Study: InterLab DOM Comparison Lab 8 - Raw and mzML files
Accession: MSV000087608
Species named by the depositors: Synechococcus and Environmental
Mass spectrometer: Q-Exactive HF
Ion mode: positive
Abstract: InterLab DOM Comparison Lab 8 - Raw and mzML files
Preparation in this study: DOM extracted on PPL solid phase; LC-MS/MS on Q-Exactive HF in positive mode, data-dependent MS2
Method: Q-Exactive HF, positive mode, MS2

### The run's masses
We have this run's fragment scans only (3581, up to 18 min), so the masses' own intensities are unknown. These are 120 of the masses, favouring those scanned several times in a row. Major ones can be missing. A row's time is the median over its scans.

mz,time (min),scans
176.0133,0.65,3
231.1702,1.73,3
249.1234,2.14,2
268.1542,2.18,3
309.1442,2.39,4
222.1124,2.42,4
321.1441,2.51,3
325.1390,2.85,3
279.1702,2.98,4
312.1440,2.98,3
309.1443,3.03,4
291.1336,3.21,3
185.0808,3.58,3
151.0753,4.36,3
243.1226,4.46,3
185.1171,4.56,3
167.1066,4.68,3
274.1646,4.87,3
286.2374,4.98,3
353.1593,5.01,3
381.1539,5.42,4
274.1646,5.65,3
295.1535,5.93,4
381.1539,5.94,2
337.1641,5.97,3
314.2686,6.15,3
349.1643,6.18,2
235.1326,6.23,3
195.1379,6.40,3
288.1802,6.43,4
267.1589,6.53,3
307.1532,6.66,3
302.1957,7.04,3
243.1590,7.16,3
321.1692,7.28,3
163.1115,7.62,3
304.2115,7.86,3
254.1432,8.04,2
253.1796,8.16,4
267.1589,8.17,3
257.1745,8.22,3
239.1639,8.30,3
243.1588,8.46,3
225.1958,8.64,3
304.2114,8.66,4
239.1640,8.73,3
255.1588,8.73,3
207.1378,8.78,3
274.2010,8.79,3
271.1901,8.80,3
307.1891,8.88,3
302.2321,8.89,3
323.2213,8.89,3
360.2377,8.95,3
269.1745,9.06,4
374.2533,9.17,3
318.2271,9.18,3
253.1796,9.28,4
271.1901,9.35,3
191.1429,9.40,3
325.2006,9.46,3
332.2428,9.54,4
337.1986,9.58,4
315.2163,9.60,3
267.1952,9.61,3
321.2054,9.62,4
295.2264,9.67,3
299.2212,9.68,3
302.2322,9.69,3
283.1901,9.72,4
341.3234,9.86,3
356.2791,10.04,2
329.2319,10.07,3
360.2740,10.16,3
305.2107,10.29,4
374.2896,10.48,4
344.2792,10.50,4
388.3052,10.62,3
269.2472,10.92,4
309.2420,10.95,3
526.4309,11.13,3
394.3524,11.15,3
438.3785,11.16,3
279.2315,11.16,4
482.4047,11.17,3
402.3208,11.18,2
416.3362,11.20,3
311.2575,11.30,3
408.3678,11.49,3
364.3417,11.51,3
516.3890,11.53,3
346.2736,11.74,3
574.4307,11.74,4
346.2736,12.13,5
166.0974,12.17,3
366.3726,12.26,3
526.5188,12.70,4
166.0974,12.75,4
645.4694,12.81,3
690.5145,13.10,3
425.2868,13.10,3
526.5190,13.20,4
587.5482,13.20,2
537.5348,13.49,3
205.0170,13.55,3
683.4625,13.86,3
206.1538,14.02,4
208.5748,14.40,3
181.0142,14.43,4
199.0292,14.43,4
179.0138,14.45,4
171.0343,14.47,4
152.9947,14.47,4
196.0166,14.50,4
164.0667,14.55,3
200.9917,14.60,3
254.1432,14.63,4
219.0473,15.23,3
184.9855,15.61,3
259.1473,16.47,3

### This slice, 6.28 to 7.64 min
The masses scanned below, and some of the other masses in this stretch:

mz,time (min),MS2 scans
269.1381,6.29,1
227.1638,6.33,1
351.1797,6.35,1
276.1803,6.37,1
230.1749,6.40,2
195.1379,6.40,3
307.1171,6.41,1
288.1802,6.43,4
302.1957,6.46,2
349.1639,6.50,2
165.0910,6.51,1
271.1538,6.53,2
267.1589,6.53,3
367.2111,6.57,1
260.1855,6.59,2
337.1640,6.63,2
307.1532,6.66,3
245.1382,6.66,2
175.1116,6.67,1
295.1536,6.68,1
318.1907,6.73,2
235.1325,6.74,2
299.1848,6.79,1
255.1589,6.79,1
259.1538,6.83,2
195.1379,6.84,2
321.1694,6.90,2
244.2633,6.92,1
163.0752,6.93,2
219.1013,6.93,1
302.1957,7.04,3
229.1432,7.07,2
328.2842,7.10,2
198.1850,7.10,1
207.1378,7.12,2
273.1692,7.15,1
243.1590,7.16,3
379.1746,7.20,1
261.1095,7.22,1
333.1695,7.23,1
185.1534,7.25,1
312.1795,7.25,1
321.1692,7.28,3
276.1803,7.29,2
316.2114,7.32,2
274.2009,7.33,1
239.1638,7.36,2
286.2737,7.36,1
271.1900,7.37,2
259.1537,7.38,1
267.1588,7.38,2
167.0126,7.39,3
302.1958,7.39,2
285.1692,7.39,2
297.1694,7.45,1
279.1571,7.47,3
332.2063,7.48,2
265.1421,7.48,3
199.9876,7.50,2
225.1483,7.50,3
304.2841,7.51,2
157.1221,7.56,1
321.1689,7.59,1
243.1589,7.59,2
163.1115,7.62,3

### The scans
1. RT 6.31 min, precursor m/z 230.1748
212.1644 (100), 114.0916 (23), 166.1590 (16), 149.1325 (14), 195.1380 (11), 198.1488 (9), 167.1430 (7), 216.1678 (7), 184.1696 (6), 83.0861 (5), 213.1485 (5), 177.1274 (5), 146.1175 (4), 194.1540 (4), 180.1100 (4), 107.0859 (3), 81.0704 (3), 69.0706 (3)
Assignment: Likely formula C12H23NO3 ([M+H]+, ion C12H24NO3+).
Structure candidates for C12H23NO3 [M+H]+, most likely first: 12-amino-12-oxododecanoic acid, NC(=O)CCCCCCCCCCC(=O)O (in silico) 0.21; not listed 0.79
Assigned peaks: m/z 83.0861 C6H11+; m/z 114.0916 C6H12NO+; m/z 146.1175 C7H16NO2+ loss of C5H8O; m/z 149.1325 C11H17+; m/z 166.1590 C11H20N+ loss of CH2O2 + H2O; m/z 167.1430 C11H19O+ loss of CH5NO2; m/z 177.1274 C12H17O+ loss of 2 H2O + NH3; m/z 184.1696 C11H22NO+ loss of CH2O2; m/z 195.1380 C12H19O2+ loss of H2O + NH3; m/z 198.1488 C11H20NO2+ loss of CH4O; m/z 212.1644 C12H22NO2+ loss of H2O; m/z 213.1485 C12H21O3+ loss of NH3

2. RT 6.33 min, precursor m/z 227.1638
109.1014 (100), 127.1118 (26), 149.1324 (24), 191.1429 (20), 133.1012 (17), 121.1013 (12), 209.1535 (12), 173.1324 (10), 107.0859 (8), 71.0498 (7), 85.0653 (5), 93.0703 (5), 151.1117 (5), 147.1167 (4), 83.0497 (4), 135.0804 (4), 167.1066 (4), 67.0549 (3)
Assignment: Likely formula C13H22O3 ([M+H]+, ion C13H23O3+).
Assigned peaks: m/z 71.0498 C4H7O+; m/z 85.0653 C5H9O+; m/z 93.0703 C7H9+; m/z 107.0859 C8H11+; m/z 109.1014 C8H13+; m/z 121.1013 C9H13+; m/z 127.1118 C8H15O+; m/z 133.1012 C10H13+; m/z 149.1324 C11H17+ loss of C2H6O3; m/z 151.1117 C10H15O+ loss of C3H8O2; m/z 173.1324 C13H17+ loss of 3 H2O; m/z 191.1429 C13H19O+ loss of 2 H2O; m/z 209.1535 C13H21O2+ loss of H2O

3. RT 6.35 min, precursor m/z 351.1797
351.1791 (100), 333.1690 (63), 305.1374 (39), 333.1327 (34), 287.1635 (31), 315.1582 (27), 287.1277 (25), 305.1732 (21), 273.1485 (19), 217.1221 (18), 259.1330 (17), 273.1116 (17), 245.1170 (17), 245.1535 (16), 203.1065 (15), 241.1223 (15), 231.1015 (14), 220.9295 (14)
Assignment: Likely formula C19H26O6 ([M+H]+, ion C19H27O6+).
Assigned peaks: m/z 203.1065 C13H15O2+; m/z 217.1221 C14H17O2+; m/z 231.1015 C14H15O3+; m/z 241.1223 C16H17O2+; m/z 245.1170 C15H17O3+; m/z 245.1535 C16H21O2+; m/z 259.1330 C16H19O3+ loss of C3H8O3; m/z 273.1116 C16H17O4+; m/z 273.1485 C17H21O3+ loss of C2H6O3; m/z 287.1277 C17H19O4+; m/z 351.1791 precursor

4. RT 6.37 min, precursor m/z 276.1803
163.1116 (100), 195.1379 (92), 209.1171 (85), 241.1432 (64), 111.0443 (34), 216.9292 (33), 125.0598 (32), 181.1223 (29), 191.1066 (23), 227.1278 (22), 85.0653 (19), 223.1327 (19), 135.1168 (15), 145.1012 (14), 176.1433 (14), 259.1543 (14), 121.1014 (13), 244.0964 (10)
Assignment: Composition C13H26NO5+; not identified further.
Assigned peaks: m/z 85.0653 C5H9O+; m/z 111.0443 C6H7O2+; m/z 121.1014 C9H13+; m/z 125.0598 C7H9O2+; m/z 135.1168 C10H15+; m/z 145.1012 C11H13+; m/z 163.1116 C11H15O+; m/z 176.1433 C12H18N+; m/z 181.1223 C11H17O2+; m/z 191.1066 C12H15O2+; m/z 195.1379 C12H19O2+; m/z 209.1171 C12H17O3+; m/z 223.1327 C13H19O3+ loss of 2 H2O + NH3; m/z 227.1278 C12H19O4+; m/z 241.1432 C13H21O4+ loss of H2O + NH3; m/z 259.1543 C13H23O5+ loss of NH3

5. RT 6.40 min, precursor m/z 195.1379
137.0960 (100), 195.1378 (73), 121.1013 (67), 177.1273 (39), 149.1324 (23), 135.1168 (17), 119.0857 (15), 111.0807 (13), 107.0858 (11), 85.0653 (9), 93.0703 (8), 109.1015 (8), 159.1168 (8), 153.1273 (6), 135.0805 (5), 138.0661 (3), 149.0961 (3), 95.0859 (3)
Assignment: Composition C12H19O2+; not identified further.
Assigned peaks: m/z 85.0653 C5H9O+; m/z 93.0703 C7H9+; m/z 107.0858 C8H11+ loss of C4H8O2; m/z 109.1015 C8H13+ loss of C4H6O2; m/z 111.0807 C7H11O+ loss of C5H8O; m/z 119.0857 C9H11+ loss of C3H8O2; m/z 121.1013 C9H13+ loss of C3H6O2; m/z 135.0805 C9H11O+ loss of C3H8O; m/z 135.1168 C10H15+ loss of C2H4O2; m/z 137.0960 C9H13O+ loss of C3H6O; m/z 149.1324 C11H17+ loss of CH2O2; m/z 153.1273 C10H17O+ loss of C2H2O; m/z 159.1168 C12H15+ loss of 2 H2O; m/z 177.1273 C12H17O+ loss of H2O; m/z 195.1378 precursor

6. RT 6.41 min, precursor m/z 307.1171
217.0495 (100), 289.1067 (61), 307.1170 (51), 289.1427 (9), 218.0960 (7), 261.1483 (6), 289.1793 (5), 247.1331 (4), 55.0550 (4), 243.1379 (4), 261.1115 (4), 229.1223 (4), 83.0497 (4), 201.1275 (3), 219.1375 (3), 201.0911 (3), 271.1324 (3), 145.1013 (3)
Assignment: Likely formula C16H18O6 ([M+H]+, ion C16H19O6+).
Assigned peaks: m/z 55.0550 C4H7+; m/z 217.0495 C12H9O4+ loss of C4H10O2; m/z 289.1067 C16H17O5+ loss of H2O; m/z 307.1170 precursor

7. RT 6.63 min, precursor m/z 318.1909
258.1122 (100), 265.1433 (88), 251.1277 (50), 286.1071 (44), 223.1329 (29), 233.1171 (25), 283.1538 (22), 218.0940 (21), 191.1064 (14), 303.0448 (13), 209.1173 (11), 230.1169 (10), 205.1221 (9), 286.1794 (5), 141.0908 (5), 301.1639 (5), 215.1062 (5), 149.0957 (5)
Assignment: Ion formula probably C15H28NO6+.
Assigned peaks: m/z 141.0908 C8H13O2+; m/z 149.0957 C10H13O+; m/z 191.1064 C12H15O2+; m/z 205.1221 C13H17O2+; m/z 209.1173 C12H17O3+; m/z 215.1062 C14H15O2+; m/z 218.0940 C13H14O3+•; m/z 223.1329 C13H19O3+; m/z 233.1171 C14H17O3+; m/z 251.1277 C14H19O4+; m/z 265.1433 C15H21O4+ loss of 2 H2O + NH3; m/z 283.1538 C15H23O5+ loss of H2O + NH3

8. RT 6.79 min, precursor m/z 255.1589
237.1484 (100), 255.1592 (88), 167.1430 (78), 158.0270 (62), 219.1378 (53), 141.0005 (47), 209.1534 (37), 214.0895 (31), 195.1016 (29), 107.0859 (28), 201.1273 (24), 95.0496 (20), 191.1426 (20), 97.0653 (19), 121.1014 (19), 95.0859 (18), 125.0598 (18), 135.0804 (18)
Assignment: Likely formula C14H22O4 ([M+H]+, ion C14H23O4+).
Assigned peaks: m/z 95.0496 C6H7O+; m/z 95.0859 C7H11+; m/z 97.0653 C6H9O+; m/z 107.0859 C8H11+; m/z 121.1014 C9H13+; m/z 125.0598 C7H9O2+; m/z 135.0804 C9H11O+; m/z 167.1430 C11H19O+ loss of C3H4O3; m/z 191.1426 C13H19O+ loss of CH2O2 + H2O; m/z 195.1016 C11H15O3+ loss of C3H8O; m/z 201.1273 C14H17O+ loss of 3 H2O; m/z 209.1534 C13H21O2+ loss of CH2O2; m/z 219.1378 C14H19O2+ loss of 2 H2O; m/z 237.1484 C14H21O3+ loss of H2O; m/z 255.1592 precursor

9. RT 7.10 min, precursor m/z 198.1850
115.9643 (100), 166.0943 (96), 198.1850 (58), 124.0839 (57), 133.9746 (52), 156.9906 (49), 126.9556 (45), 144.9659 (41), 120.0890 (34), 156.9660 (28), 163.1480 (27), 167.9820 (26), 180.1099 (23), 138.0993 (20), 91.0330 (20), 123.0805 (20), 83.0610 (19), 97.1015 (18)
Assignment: Ion formula probably C12H24NO+.

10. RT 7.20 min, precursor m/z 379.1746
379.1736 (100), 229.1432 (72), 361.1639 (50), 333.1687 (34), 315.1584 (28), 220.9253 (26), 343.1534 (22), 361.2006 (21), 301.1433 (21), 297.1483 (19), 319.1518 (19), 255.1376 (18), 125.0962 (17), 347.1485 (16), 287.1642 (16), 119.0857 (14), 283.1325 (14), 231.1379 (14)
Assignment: Likely formula C20H26O7 ([M+H]+, ion C20H27O7+).
Assigned peaks: m/z 119.0857 C9H11+; m/z 125.0962 C8H13O+; m/z 229.1432 C12H21O4+; m/z 231.1379 C15H19O2+; m/z 255.1376 C17H19O2+; m/z 283.1325 C18H19O3+; m/z 287.1642 C18H23O3+ loss of C2H4O4; m/z 297.1483 C19H21O3+; m/z 301.1433 C18H21O4+ loss of C2H6O3; m/z 347.1485 C19H23O6+ loss of CH4O; m/z 379.1736 precursor

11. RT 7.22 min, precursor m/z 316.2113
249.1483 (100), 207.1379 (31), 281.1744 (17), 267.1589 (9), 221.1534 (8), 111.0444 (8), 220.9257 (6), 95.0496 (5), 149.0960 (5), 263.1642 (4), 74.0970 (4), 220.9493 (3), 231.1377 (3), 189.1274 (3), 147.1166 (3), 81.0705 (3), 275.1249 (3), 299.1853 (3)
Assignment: Composition C16H30NO5+; not identified further.
Assigned peaks: m/z 95.0496 C6H7O+; m/z 111.0444 C6H7O2+; m/z 149.0960 C10H13O+; m/z 207.1379 C13H19O2+; m/z 221.1534 C14H21O2+; m/z 249.1483 C15H21O3+; m/z 263.1642 C16H23O3+ loss of 2 H2O + NH3; m/z 267.1589 C15H23O4+; m/z 281.1744 C16H25O4+ loss of H2O + NH3

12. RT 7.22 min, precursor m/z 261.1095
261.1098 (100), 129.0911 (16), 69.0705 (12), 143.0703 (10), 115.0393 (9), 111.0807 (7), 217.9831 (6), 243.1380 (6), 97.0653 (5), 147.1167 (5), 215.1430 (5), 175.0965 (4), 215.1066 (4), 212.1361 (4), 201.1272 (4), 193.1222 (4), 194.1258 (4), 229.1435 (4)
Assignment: Composition C13H18NaO4+; not identified further. Another ion of the same compound would help confirm this.
Assigned peaks: m/z 69.0705 C5H9+; m/z 97.0653 C6H9O+; m/z 111.0807 C7H11O+; m/z 115.0393 C5H7O3+; m/z 129.0911 C7H13O2+; m/z 143.0703 C7H11O3+; m/z 147.1167 C11H15+; m/z 175.0965 C8H15O4+ loss of C5H3Na; m/z 193.1222 C12H17O2+ loss of CHNaO2; m/z 261.1098 precursor

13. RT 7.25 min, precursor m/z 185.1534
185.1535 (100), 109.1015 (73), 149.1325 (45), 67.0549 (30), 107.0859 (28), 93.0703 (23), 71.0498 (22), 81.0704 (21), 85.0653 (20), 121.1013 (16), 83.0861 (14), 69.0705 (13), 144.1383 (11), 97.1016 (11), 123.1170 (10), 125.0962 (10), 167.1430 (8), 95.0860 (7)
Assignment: Likely formula C11H20O2 ([M+H]+, ion C11H21O2+).
Assigned peaks: m/z 67.0549 C5H7+; m/z 69.0705 C5H9+; m/z 71.0498 C4H7O+; m/z 81.0704 C6H9+; m/z 83.0861 C6H11+; m/z 85.0653 C5H9O+; m/z 93.0703 C7H9+; m/z 95.0860 C7H11+ loss of C4H10O2; m/z 97.1016 C7H13+ loss of C4H8O2; m/z 107.0859 C8H11+; m/z 109.1015 C8H13+ loss of C3H8O2; m/z 121.1013 C9H13+; m/z 123.1170 C9H15+ loss of C2H6O2; m/z 125.0962 C8H13O+ loss of C3H8O; m/z 149.1325 C11H17+ loss of 2 H2O; m/z 167.1430 C11H19O+ loss of H2O; m/z 185.1535 precursor

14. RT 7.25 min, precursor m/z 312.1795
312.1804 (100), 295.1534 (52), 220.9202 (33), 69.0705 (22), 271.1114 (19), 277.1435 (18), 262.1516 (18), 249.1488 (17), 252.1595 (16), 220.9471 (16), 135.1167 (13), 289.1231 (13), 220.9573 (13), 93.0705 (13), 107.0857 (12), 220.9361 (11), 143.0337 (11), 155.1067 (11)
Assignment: Losses from the precursor: NH3 to 295.1534, H2O + NH3 to 277.1435, C2H4O2 to 252.1595. By mass alone: 155.1067 C9H15O2+, 135.1167 C10H15+, 107.0857 C8H11+, 93.0705 C7H9+, 69.0705 C5H9+.

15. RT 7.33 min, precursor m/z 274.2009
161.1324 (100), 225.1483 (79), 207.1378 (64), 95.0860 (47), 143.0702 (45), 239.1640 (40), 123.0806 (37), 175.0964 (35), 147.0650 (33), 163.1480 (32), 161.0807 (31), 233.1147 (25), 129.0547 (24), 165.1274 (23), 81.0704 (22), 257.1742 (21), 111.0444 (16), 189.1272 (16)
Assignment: Composition C14H28NO4+; not identified further.
Assigned peaks: m/z 81.0704 C6H9+; m/z 95.0860 C7H11+; m/z 111.0444 C6H7O2+; m/z 123.0806 C8H11O+; m/z 129.0547 C6H9O3+; m/z 143.0702 C7H11O3+; m/z 147.0650 C6H11O4+; m/z 161.0807 C7H13O4+; m/z 161.1324 C12H17+; m/z 163.1480 C12H19+; m/z 165.1274 C11H17O+; m/z 175.0964 C8H15O4+ loss of C6H13N; m/z 189.1272 C13H17O+; m/z 207.1378 C13H19O2+; m/z 225.1483 C13H21O3+; m/z 239.1640 C14H23O3+ loss of H2O + NH3

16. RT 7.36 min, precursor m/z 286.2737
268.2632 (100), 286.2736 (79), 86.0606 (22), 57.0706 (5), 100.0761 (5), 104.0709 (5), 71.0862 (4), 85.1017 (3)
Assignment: Likely formula C17H35NO2 ([M+H]+, ion C17H36NO2+).
Assigned peaks: m/z 57.0706 C4H9+; m/z 71.0862 C5H11+; m/z 86.0606 C4H8NO+; m/z 100.0761 C5H10NO+; m/z 104.0709 C4H10NO2+; m/z 268.2632 C17H34NO+ loss of H2O; m/z 286.2736 precursor

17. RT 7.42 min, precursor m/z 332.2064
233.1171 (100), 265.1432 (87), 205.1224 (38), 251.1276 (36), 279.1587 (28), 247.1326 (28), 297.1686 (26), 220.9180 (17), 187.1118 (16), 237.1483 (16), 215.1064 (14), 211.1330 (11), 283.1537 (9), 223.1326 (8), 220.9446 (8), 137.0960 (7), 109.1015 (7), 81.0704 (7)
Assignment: Likely formula C16H26O6 ([M+NH4]+, ion C16H30NO6+).
Assigned peaks: m/z 81.0704 C6H9+; m/z 109.1015 C8H13+; m/z 137.0960 C9H13O+; m/z 187.1118 C13H15O+; m/z 205.1224 C13H17O2+; m/z 211.1330 C12H19O3+; m/z 215.1064 C14H15O2+; m/z 223.1326 C13H19O3+; m/z 233.1171 C14H17O3+; m/z 237.1483 C14H21O3+; m/z 247.1326 C15H19O3+; m/z 251.1276 C14H19O4+; m/z 265.1432 C15H21O4+; m/z 279.1587 C16H23O4+ loss of 2 H2O + NH3; m/z 283.1537 C15H23O5+

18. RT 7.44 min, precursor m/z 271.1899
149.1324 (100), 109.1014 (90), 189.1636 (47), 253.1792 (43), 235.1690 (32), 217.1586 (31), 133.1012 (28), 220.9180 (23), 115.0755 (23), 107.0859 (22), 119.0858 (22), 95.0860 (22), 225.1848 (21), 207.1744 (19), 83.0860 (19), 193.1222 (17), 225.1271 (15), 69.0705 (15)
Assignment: Likely formula C15H26O4 ([M+H]+, ion C15H27O4+).
Assigned peaks: m/z 69.0705 C5H9+; m/z 83.0860 C6H11+; m/z 95.0860 C7H11+; m/z 107.0859 C8H11+; m/z 109.1014 C8H13+; m/z 115.0755 C6H11O2+; m/z 119.0858 C9H11+; m/z 133.1012 C10H13+; m/z 149.1324 C11H17+; m/z 189.1636 C14H21+; m/z 193.1222 C12H17O2+; m/z 207.1744 C14H23O+ loss of CH2O2 + H2O; m/z 217.1586 C15H21O+ loss of 3 H2O; m/z 225.1848 C14H25O2+ loss of CH2O2; m/z 235.1690 C15H23O2+ loss of 2 H2O

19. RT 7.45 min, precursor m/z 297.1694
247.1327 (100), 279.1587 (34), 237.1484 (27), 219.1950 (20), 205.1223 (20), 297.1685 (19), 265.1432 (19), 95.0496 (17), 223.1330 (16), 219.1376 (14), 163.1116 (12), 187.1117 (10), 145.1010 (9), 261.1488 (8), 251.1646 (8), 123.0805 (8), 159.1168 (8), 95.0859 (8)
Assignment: Composition C16H25O5+; not identified further.
Assigned peaks: m/z 95.0496 C6H7O+; m/z 95.0859 C7H11+; m/z 123.0805 C8H11O+; m/z 145.1010 C11H13+; m/z 159.1168 C12H15+; m/z 163.1116 C11H15O+; m/z 187.1117 C13H15O+; m/z 205.1223 C13H17O2+ loss of C3H8O3; m/z 219.1376 C14H19O2+ loss of C2H6O3; m/z 223.1330 C13H19O3+ loss of C3H6O2; m/z 237.1484 C14H21O3+ loss of C2H4O2; m/z 247.1327 C15H19O3+; m/z 251.1646 C15H23O3+ loss of CH2O2; m/z 261.1488 C16H21O3+ loss of 2 H2O; m/z 265.1432 C15H21O4+ loss of CH4O; m/z 279.1587 C16H23O4+ loss of H2O; m/z 297.1685 precursor

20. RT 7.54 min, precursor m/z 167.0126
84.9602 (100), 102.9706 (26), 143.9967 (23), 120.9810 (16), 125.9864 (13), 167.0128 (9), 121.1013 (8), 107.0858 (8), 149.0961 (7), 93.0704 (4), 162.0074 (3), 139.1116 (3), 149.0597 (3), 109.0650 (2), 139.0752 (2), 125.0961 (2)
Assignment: Reads as inorganic or metal-containing ion.

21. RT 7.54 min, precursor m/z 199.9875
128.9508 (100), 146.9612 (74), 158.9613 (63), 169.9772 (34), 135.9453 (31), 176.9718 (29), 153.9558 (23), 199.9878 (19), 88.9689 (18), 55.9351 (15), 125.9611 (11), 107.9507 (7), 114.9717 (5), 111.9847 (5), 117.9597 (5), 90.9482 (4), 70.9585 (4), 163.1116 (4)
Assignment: Reads as inorganic or metal-containing ion.

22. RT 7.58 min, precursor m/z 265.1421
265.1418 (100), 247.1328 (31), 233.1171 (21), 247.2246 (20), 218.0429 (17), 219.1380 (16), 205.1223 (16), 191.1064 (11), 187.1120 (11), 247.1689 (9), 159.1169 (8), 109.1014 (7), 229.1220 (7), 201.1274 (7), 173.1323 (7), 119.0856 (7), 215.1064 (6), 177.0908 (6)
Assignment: Losses from the precursor: H2O to 247.1328, CH4O to 233.1171, CH2O2 to 219.1380, C2H4O2 to 205.1223. By mass alone: 173.1323 C13H17+, 159.1169 C12H15+, 119.0856 C9H11+, 109.1014 C8H13+.

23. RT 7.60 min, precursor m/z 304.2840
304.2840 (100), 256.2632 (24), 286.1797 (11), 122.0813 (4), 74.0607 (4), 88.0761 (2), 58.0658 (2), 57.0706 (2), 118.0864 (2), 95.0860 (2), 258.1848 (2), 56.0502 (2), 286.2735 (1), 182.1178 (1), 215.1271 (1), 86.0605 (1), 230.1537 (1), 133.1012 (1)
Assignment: Ion formula probably C17H38NO3+.
Assigned peaks: m/z 56.0502 C3H6N+; m/z 57.0706 C4H9+; m/z 58.0658 C3H8N+; m/z 74.0607 C3H8NO+; m/z 86.0605 C4H8NO+; m/z 88.0761 C4H10NO+; m/z 95.0860 C7H11+; m/z 118.0864 C5H12NO2+; m/z 122.0813 C4H12NO3+; m/z 133.1012 C10H13+; m/z 256.2632 C16H34NO+ loss of CH4O2; m/z 304.2840 precursor

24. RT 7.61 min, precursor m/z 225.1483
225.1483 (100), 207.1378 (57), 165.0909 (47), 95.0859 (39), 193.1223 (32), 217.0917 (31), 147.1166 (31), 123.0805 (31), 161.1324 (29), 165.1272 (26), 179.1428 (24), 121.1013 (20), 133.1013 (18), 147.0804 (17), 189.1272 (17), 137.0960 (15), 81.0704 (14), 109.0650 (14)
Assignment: Likely formula C13H20O3 ([M+H]+, ion C13H21O3+).
Assigned peaks: m/z 81.0704 C6H9+; m/z 95.0859 C7H11+; m/z 109.0650 C7H9O+; m/z 121.1013 C9H13+; m/z 123.0805 C8H11O+; m/z 133.1013 C10H13+ loss of C3H8O3; m/z 137.0960 C9H13O+ loss of C4H8O2; m/z 147.0804 C10H11O+; m/z 147.1166 C11H15+ loss of C2H6O3; m/z 161.1324 C12H17+ loss of CH2O2 + H2O; m/z 165.0909 C10H13O2+ loss of C3H8O; m/z 165.1272 C11H17O+ loss of C2H4O2; m/z 179.1428 C12H19O+ loss of CH2O2; m/z 189.1272 C13H17O+ loss of 2 H2O; m/z 193.1223 C12H17O2+ loss of CH4O; m/z 207.1378 C13H19O2+ loss of H2O; m/z 225.1483 precursor

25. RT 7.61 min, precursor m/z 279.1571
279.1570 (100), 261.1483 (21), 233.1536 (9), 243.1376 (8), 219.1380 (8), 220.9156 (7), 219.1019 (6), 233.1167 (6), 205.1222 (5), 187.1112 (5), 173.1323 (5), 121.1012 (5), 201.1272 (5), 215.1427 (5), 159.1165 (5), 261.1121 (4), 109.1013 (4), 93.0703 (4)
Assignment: Losses from the precursor: H2O to 261.1483, 2 H2O to 243.1376, C2H6O to 233.1167, CH2O2 + H2O to 215.1427. By mass alone: 173.1323 C13H17+, 121.1012 C9H13+, 109.1013 C8H13+, 93.0703 C7H9+. Ranked ion formulas (unconfirmed): C10H24N4O3P+, score 0.29.

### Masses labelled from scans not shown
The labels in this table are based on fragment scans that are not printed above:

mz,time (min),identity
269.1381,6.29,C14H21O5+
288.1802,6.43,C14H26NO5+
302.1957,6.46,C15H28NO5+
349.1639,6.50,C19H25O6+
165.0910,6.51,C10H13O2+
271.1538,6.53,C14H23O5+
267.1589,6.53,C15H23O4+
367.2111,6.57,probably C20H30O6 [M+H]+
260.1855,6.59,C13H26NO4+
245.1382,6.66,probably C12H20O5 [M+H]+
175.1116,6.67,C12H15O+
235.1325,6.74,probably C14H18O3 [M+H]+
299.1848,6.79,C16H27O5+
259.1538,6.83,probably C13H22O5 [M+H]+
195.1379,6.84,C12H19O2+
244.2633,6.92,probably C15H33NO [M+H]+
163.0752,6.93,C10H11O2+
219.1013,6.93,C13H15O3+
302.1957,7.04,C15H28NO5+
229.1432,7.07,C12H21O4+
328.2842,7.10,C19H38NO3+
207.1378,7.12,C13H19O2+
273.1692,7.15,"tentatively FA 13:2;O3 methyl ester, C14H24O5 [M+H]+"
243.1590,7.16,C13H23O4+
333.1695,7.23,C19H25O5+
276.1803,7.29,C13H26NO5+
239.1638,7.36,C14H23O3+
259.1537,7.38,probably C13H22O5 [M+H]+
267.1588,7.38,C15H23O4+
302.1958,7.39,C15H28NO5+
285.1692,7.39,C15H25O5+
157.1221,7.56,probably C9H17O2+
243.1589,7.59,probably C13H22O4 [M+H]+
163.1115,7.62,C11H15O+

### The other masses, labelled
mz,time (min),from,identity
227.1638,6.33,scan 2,probably C13H22O3 [M+H]+
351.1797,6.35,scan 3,probably C19H26O6 [M+H]+
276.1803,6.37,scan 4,C13H26NO5+
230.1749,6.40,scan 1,probably C12H23NO3 [M+H]+
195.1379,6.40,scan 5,C12H19O2+
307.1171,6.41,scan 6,probably C16H18O6 [M+H]+
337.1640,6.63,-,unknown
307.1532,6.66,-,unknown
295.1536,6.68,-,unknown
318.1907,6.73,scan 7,tentatively C15H28NO6+
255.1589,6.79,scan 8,probably C14H22O4 [M+H]+
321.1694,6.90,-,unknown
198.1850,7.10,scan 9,tentatively C12H24NO+
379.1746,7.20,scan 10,probably C20H26O7 [M+H]+
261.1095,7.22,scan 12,probably C13H18NaO4+
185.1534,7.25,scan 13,probably C11H20O2 [M+H]+
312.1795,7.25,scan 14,unknown
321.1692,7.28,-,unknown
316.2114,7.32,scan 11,C16H30NO5+
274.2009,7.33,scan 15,C14H28NO4+
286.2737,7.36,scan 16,probably C17H35NO2 [M+H]+
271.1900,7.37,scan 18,probably C15H26O4 [M+H]+
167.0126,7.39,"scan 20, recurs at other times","probably an inorganic or metal-containing ion (perhaps background, or a peak's tail)"
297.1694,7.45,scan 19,C16H25O5+
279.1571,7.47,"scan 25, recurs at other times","unknown (perhaps background, or a peak's tail)"
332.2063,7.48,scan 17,probably C16H26O6 [M+NH4]+
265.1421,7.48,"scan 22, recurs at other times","unknown (perhaps background, or a peak's tail)"
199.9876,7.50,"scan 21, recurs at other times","probably an inorganic or metal-containing ion (perhaps background, or a peak's tail)"
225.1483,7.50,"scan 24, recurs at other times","probably C13H20O3 [M+H]+ (perhaps background, or a peak's tail)"
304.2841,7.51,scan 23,tentatively C17H38NO3+
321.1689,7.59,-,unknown